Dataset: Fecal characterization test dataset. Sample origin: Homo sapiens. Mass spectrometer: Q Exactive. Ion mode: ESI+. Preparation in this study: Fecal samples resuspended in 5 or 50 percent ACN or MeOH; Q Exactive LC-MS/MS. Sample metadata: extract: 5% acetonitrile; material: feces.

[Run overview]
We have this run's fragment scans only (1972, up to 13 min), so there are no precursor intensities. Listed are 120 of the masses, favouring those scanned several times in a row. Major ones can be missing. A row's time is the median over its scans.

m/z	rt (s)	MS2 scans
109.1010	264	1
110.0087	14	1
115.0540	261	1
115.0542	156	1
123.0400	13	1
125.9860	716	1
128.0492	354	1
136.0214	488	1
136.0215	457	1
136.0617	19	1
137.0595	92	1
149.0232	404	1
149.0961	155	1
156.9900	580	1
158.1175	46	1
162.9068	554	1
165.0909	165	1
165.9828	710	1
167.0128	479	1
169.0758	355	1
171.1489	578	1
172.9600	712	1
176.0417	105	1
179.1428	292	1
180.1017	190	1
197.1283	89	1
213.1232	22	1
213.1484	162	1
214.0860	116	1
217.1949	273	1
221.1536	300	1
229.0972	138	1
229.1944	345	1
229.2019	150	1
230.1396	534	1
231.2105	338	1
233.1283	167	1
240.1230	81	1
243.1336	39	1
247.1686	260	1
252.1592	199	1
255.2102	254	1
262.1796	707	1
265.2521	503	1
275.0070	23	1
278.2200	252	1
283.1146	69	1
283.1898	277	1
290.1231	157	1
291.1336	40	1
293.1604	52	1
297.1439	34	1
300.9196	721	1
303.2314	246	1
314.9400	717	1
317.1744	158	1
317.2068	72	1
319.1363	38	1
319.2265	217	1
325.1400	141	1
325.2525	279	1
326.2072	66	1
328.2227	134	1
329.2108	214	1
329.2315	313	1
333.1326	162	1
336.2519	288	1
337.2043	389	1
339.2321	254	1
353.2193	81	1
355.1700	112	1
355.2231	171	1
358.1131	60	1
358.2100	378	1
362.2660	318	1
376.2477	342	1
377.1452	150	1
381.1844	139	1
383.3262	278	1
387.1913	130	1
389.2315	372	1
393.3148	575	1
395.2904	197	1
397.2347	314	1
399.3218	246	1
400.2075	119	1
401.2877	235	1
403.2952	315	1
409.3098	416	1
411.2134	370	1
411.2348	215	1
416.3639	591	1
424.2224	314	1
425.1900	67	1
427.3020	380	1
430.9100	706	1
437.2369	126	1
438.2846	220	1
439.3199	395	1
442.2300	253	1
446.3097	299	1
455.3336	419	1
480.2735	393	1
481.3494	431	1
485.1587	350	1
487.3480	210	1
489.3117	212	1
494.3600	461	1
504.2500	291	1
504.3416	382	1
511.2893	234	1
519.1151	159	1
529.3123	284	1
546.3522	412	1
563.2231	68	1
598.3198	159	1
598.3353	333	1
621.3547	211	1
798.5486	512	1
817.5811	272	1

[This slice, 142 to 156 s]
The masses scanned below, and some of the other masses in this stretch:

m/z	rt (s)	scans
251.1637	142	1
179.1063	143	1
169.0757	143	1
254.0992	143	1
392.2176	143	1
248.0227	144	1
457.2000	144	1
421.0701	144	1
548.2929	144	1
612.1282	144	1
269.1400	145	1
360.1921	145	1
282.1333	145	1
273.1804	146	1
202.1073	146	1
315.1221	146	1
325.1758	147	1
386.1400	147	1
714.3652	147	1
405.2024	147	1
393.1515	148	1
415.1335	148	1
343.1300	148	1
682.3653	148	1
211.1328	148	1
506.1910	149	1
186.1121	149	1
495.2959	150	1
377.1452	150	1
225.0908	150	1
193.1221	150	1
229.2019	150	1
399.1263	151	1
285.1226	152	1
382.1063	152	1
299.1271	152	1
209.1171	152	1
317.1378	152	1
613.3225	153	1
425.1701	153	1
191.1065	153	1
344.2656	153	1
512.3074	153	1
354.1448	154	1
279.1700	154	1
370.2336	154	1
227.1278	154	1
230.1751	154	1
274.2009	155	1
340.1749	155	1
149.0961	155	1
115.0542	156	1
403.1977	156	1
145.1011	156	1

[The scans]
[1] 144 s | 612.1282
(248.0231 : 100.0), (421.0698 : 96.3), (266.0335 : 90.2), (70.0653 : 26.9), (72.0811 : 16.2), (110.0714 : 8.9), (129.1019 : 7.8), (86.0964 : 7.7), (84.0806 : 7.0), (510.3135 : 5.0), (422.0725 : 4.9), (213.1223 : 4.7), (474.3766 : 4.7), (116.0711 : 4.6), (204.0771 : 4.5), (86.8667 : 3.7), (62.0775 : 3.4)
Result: Fragments with one fitting formula: 129.1019 C6H13N2O+, 110.0714 C5H8N3+, 86.0964 C5H12N+, 72.0811 C4H10N+, 70.0653 C4H8N+. Possible markers: 70.0653 (proline immonium).

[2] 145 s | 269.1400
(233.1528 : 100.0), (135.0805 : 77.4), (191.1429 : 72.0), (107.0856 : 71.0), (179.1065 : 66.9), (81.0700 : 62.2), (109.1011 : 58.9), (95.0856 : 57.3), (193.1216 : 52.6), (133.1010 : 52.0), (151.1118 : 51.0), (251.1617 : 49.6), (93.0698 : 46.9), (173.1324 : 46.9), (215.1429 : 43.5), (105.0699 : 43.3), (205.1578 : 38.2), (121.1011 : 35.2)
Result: Fragments with one fitting formula: 135.0805 C9H11O+, 109.1011 C8H13+, 107.0856 C8H11+, 95.0856 C7H11+, 81.0700 C6H9+.

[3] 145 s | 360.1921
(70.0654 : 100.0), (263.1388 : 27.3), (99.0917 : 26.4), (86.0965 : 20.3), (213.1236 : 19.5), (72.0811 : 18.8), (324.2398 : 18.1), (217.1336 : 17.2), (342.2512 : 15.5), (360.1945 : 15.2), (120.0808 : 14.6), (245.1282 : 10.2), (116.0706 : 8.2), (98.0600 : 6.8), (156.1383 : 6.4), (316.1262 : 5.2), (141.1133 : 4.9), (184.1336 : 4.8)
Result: Tentatively Pro-Pro-Phe, O=C(O)C(Cc1ccccc1)NC(=O)C1CCCN1C(=O)C1CCCN1 or a related isomer (C19H25N3O4, [M+H]+). A better scan would help confirm this. Estimated probability 0.60.

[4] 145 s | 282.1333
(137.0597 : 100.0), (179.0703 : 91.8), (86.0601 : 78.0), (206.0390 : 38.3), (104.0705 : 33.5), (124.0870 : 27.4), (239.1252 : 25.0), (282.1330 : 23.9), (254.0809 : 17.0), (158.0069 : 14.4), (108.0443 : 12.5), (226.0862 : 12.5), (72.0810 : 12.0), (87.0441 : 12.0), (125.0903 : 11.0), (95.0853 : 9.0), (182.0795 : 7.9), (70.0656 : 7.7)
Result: Tentatively COc1cc(CCC(=O)NCCCC(=O)O)ccc1O or a related isomer (C14H19NO5, [M+H]+). Estimated probability 0.52.
Chance of each structure for C14H19NO5 [M+H]+: 40% COc1cc(CCC(=O)NCCCC(=O)O)ccc1O | 60% none of these

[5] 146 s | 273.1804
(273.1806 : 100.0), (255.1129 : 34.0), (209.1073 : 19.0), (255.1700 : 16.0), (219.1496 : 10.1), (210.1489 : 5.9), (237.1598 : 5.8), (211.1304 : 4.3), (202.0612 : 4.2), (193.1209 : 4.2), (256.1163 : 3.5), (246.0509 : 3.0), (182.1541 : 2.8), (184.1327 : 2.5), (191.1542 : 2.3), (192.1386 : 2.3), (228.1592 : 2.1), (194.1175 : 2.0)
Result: Mass differences fit H2O to 255.1700, 2 H2O to 237.1598, 3 H2O to 219.1496. The ion is C13H25N2O4+. A better scan would help confirm this.

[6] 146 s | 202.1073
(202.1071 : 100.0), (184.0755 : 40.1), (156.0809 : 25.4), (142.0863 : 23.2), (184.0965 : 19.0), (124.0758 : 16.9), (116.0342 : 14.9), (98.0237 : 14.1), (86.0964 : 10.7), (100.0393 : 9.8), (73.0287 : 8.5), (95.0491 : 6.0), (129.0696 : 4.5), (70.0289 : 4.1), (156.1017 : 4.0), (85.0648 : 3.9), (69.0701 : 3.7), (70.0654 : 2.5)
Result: Mass differences fit H2O to 184.0965, C2H4O2 to 142.0863. Fragments with one fitting formula: 142.0863 C7H12NO2+, 124.0758 C7H10NO+, 116.0342 C4H6NO3+, 98.0237 C4H4NO2+, 86.0964 C5H12N+.

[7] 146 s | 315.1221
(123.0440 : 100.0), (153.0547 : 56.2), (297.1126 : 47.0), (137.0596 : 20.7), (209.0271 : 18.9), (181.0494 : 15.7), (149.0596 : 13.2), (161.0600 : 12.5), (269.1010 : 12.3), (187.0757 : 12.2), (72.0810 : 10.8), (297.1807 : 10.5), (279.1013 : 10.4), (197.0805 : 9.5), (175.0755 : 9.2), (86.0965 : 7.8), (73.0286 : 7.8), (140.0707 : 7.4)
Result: Mass differences fit H2O to 297.1126, 2 H2O to 279.1013. Ion formula probably C18H19O5+. Estimated probability 0.70.

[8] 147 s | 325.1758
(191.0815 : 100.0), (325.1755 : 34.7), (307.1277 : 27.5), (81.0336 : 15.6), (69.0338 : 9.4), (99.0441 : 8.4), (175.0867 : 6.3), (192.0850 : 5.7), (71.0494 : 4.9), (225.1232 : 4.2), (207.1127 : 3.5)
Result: Fragments with one fitting formula: 99.0441 C5H7O2+, 81.0336 C5H5O+, 69.0338 C4H5O+. Tentative formulas, best first: C16H25N2O5+, score 0.14.

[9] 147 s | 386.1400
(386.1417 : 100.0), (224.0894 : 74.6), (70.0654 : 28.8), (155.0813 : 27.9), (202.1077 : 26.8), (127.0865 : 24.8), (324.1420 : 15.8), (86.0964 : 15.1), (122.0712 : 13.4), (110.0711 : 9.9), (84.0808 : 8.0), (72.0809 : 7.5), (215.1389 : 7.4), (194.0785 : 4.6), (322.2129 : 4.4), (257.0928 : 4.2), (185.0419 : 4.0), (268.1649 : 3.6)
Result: Fragments with one fitting formula: 155.0813 C7H11N2O2+, 127.0865 C6H11N2O+, 122.0712 C6H8N3+, 86.0964 C5H12N+, 70.0654 C4H8N+. Possible markers: 86.0964 (leucine or isoleucine immonium), 70.0654 (proline immonium).

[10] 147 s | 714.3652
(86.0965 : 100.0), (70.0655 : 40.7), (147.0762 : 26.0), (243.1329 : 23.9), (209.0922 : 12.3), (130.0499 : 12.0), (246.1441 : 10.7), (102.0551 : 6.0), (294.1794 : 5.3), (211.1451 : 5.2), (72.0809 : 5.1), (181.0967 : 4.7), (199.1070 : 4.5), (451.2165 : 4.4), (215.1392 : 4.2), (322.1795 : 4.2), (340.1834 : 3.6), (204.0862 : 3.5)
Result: C31H52N7O12+; most likely C31H51N7O12 as [M+H]+. No structure assigned. Estimated probability 0.81. Class: Polypeptides.

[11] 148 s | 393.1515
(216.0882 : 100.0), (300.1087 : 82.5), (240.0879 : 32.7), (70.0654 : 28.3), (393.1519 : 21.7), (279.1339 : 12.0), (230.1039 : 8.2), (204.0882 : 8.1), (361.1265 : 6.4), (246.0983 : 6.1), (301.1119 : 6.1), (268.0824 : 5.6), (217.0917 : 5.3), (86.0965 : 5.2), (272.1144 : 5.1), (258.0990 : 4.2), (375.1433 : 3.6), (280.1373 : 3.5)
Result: [M+H]+ of C16H20N6O6; best candidate, uncertain: COC(=O)NC(C(=O)OC)C(O)Cc1c(C)nc2n(C)c3nc[nH]c3c(=O)n12. Estimated probability 0.66.
Chance of each structure for C16H20N6O6 [M+H]+: 66% COC(=O)NC(C(=O)OC)C(O)Cc1c(C)nc2n(C)c3nc[nH]c3c(=O)n12 | 3% COC(=O)NC(CC(O)c1c(C)nc2n(C)c3nc[nH]c3c(=O)n12)C(=O)OC (in silico) | 31% none of these

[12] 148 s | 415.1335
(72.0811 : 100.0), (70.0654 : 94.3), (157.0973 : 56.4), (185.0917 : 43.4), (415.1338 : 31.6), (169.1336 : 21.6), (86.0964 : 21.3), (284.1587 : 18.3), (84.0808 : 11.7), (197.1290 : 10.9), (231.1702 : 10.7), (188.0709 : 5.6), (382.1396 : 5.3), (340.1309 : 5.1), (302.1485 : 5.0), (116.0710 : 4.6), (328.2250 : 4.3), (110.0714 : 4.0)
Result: Elutes with scan 11, and together they fit one molecule, C16H20N6O6, as [M+H]+ there and [M+Na]+ here. [M+Na]+ of C16H20N6O6; best candidate, uncertain: COC(=O)NC(C(=O)OC)C(O)Cc1c(C)nc2n(C)c3nc[nH]c3c(=O)n12. Another ion of the same compound would help confirm this. Estimated probability 0.61.

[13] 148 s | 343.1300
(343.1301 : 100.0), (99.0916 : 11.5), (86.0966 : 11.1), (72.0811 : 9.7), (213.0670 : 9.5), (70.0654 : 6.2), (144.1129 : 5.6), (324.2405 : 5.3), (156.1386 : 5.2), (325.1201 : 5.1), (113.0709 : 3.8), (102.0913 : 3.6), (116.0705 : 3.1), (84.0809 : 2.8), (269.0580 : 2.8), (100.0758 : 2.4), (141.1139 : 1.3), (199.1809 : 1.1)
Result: Mass differences fit H2O to 325.1201. Fragments with one fitting formula: 113.0709 C5H9N2O+, 99.0916 C5H11N2+, 86.0966 C5H12N+, 72.0811 C4H10N+, 70.0654 C4H8N+. Possible markers: 86.0966 (leucine or isoleucine immonium), 70.0654 (proline immonium).

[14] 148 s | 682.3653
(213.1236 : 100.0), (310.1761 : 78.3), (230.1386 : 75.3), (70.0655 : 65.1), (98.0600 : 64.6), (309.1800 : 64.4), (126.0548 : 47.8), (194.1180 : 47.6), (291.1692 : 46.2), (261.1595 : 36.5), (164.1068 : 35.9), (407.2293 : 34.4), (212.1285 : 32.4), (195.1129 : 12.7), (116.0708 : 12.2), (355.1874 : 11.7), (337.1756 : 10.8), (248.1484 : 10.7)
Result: Fragments with one fitting formula: 164.1068 C10H14NO+, 126.0548 C6H8NO2+, 116.0708 C5H10NO2+, 98.0600 C5H8NO+, 70.0655 C4H8N+. Possible markers: 70.0655 (proline immonium).

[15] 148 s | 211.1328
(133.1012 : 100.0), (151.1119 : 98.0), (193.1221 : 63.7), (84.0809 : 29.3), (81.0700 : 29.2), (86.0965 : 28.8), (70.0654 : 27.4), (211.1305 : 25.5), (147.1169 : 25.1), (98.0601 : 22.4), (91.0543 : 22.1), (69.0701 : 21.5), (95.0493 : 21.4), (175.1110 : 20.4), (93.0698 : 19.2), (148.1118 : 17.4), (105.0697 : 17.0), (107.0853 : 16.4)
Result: Mass differences fit H2O to 193.1221, 2 H2O to 175.1110, C2H4O2 to 151.1119, CH2O2 + H2O to 147.1169. Fragments with one fitting formula: 151.1119 C10H15O+, 147.1169 C11H15+, 133.1012 C10H13+, 86.0965 C5H12N+, 81.0700 C6H9+. Possible markers: 86.0965 (leucine or isoleucine immonium).

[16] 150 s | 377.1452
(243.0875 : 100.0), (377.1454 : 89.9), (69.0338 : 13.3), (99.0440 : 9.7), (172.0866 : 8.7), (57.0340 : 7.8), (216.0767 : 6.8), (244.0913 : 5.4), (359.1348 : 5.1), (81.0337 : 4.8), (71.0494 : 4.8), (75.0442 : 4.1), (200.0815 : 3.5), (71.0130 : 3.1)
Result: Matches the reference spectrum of Riboflavin. Formula C17H20N4O6, ion [M+H]+, structure Cc1cc2nc3c(=O)[nH]c(=O)nc-3n(CC(O)C(O)C(O)CO)c2cc1C.

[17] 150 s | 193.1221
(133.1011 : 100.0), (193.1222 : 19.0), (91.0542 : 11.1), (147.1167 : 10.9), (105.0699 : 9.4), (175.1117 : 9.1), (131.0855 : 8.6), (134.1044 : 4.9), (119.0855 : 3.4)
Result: The ion is C12H17O2+. Estimated probability 1.00.

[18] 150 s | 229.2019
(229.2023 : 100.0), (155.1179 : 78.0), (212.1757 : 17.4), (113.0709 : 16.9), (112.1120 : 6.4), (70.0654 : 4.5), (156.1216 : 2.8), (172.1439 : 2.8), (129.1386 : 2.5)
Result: C11H25N4O+; most likely C11H24N4O as [M+H]+. No structure assigned. Estimated probability 0.92.
Chance of each structure for C11H24N4O [M+H]+: 15% NCCCNCCCCN1CCCNC1=O (in silico) | 3% N-(3-aminopropyl)-N'-(3-isocyanatopropyl)butane-1,4-diamine, NCCCNCCCCNCCCN=C=O | 82% none of these

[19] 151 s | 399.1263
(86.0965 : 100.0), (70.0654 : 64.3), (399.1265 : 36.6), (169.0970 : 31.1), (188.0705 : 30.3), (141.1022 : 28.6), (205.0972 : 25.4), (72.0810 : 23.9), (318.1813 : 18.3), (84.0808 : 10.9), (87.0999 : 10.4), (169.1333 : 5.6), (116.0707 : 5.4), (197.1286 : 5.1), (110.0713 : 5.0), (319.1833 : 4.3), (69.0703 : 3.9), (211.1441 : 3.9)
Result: Comes out with scan 16, and the two masses fit one molecule, C17H20N4O6, as [M+H]+ there and [M+Na]+ here. Likely Riboflavin, Cc1cc2nc3c(=O)[nH]c(=O)nc-3n(CC(O)C(O)C(O)CO)c2cc1C (C17H20N4O6, [M+Na]+). Estimated probability 0.87. Class: Pteridines and derivatives. Another ion of the same compound would help confirm this.

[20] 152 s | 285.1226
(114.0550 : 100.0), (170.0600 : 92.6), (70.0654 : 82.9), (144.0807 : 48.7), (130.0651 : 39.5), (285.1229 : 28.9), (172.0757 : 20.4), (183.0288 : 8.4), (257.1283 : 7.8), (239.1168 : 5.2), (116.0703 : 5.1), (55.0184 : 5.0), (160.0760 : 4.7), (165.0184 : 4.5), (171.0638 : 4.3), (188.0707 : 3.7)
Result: The ion is C16H17N2O3+. Estimated probability 0.99. Class: Carboxylic acids and derivatives.

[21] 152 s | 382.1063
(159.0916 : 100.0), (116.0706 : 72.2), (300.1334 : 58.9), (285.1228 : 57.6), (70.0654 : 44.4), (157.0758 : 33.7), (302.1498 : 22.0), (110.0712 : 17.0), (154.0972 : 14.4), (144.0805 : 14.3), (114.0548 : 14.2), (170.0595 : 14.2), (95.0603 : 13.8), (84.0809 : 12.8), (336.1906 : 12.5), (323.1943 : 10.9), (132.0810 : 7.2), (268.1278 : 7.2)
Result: Mass differences fit SO3 to 302.1498. Fragments with one fitting formula: 159.0916 C10H11N2+, 157.0758 C10H9N2+, 116.0706 C5H10NO2+, 110.0712 C5H8N3+, 70.0654 C4H8N+. Possible markers: 159.0916 (tryptophan immonium), 110.0712 (histidine immonium), 70.0654 (proline immonium). Tentative formulas, best first: C16H20N3O6S+, score 0.80. If right, neutral C16H19N3O6S, [M+H]+.

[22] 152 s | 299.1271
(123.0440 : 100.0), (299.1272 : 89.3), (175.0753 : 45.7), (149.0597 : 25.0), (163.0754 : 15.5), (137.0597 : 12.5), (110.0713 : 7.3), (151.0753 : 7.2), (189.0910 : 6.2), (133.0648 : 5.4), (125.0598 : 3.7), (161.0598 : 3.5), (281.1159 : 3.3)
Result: The ion is C18H19O4+. Estimated probability 1.00.

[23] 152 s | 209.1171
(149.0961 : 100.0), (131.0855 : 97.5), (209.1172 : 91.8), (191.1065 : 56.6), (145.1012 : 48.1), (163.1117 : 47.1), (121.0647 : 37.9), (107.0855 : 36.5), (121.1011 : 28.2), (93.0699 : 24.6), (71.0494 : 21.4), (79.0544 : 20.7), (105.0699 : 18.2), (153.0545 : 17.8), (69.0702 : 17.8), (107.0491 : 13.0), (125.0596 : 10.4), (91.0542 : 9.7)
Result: The ion is C12H17O3+. Estimated probability 1.00.

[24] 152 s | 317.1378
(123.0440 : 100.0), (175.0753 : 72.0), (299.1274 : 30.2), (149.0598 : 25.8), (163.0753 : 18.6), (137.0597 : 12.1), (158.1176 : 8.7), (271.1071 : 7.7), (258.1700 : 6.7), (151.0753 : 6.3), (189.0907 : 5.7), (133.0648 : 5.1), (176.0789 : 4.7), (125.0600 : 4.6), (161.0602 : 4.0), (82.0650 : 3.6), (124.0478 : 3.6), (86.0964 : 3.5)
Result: The ion is C18H21O5+. Estimated probability 1.00.

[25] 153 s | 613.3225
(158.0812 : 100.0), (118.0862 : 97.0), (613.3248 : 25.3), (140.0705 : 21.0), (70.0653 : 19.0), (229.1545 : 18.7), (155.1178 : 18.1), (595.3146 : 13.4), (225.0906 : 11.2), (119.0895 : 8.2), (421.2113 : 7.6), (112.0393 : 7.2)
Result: Fragments with one fitting formula: 158.0812 C7H12NO3+, 155.1178 C8H15N2O+, 140.0705 C7H10NO2+, 118.0862 C5H12NO2+, 70.0653 C4H8N+. Possible markers: 70.0653 (proline immonium). Tentative formulas, best first: C32H45N4O8+, score 0.38.

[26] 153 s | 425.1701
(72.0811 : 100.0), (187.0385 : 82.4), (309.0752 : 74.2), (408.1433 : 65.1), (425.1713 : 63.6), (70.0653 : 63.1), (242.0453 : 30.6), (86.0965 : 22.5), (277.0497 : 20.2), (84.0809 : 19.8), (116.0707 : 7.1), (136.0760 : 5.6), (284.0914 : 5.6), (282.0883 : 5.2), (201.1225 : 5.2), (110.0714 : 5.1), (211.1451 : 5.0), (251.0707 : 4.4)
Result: The ion is C23H25N2O6+. Estimated probability 0.96.

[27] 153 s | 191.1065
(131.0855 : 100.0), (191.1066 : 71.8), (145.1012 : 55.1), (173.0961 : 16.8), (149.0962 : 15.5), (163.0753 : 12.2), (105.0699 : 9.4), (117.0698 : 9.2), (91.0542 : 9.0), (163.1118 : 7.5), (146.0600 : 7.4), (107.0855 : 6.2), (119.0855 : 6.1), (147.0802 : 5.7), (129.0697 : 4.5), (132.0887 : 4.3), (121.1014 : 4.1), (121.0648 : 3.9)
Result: The ion is C12H15O2+. May be an in-source fragment. Estimated probability 1.00.

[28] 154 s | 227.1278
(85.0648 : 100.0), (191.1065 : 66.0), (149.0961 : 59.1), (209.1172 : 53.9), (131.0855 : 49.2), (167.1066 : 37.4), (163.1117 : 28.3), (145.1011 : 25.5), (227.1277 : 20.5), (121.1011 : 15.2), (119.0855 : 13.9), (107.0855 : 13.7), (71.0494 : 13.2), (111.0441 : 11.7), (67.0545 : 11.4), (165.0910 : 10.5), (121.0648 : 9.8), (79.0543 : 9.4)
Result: Formula C12H18O4, ion [M+H]+. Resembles 12-hydroxyjasmonic acid (O=C(O)CC1CCC(=O)C1CC=CCCO) but not peak for peak; possibly an isomer.

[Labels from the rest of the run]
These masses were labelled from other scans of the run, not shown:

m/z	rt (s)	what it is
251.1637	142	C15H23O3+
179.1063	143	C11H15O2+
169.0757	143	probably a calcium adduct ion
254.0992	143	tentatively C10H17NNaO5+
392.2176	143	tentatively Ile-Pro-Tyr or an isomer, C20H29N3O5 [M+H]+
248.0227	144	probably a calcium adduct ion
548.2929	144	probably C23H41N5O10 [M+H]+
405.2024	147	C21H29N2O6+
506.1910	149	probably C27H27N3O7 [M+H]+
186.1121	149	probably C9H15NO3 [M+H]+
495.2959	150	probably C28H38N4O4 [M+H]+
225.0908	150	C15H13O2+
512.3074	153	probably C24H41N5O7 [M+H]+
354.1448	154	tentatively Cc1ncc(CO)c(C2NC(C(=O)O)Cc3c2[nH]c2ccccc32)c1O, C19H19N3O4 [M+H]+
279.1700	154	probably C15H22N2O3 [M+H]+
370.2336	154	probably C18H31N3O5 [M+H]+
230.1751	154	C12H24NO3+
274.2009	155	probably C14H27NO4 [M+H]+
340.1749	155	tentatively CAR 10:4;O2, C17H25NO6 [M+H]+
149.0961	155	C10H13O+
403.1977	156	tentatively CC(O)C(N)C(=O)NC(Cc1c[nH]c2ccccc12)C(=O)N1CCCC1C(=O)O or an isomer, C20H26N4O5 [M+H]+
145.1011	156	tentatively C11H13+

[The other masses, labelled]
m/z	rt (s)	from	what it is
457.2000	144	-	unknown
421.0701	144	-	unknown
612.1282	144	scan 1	unknown
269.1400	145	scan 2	unknown
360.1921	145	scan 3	tentatively Pro-Pro-Phe or an isomer, C19H25N3O4 [M+H]+
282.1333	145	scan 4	tentatively COc1cc(CCC(=O)NCCCC(=O)O)ccc1O or an isomer, C14H19NO5 [M+H]+
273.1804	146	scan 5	probably C13H25N2O4+
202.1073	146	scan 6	unknown
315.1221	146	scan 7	tentatively C18H19O5+
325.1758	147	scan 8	unknown
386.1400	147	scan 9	unknown
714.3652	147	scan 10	probably C31H51N7O12 [M+H]+
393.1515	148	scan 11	tentatively COC(=O)NC(C(=O)OC)C(O)Cc1c(C)nc2n(C)c3nc[nH]c3c(=O)n12, C16H20N6O6 [M+H]+
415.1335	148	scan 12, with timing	probably [M+Na]+ of the molecule that gives 393.1515 (C16H20N6O6)
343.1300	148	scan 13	unknown
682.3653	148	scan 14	unknown
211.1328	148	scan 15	unknown
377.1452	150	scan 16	putatively Riboflavin, C17H20N4O6 [M+H]+
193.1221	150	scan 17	C12H17O2+
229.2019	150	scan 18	probably C11H24N4O [M+H]+
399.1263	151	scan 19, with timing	probably [M+Na]+ of the molecule that gives 377.1452 (putatively Riboflavin)
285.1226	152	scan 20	C16H17N2O3+
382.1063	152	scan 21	unknown
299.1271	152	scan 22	C18H19O4+
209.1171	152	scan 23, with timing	probably [M+H-H2O]+ of the molecule that gives 227.1278 (tentatively 12-hydroxyjasmonic acid or an isomer)
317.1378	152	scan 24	C18H21O5+
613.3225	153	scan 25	unknown
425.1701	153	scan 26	C23H25N2O6+
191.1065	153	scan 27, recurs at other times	C12H15O2+ (perhaps background, or a peak's tail)
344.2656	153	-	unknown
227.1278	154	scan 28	tentatively 12-hydroxyjasmonic acid or an isomer, C12H18O4 [M+H]+
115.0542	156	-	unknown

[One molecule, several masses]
- At 148 s, 2 masses probably come from one molecule, tentatively COC(=O)NC(C(=O)OC)C(O)Cc1c(C)nc2n(C)c3nc[nH]c3c(=O)n12 (C16H20N6O6): 393.1515 [M+H]+ and 415.1335 [M+Na]+.
- At 150 s, 2 masses probably come from one molecule, putatively Riboflavin (C17H20N4O6): 377.1452 [M+H]+ and 399.1263 [M+Na]+.
- At 154 s, 2 masses probably come from one molecule, tentatively 12-hydroxyjasmonic acid or an isomer (C12H18O4): 227.1278 [M+H]+ and 209.1171 [M+H-H2O]+.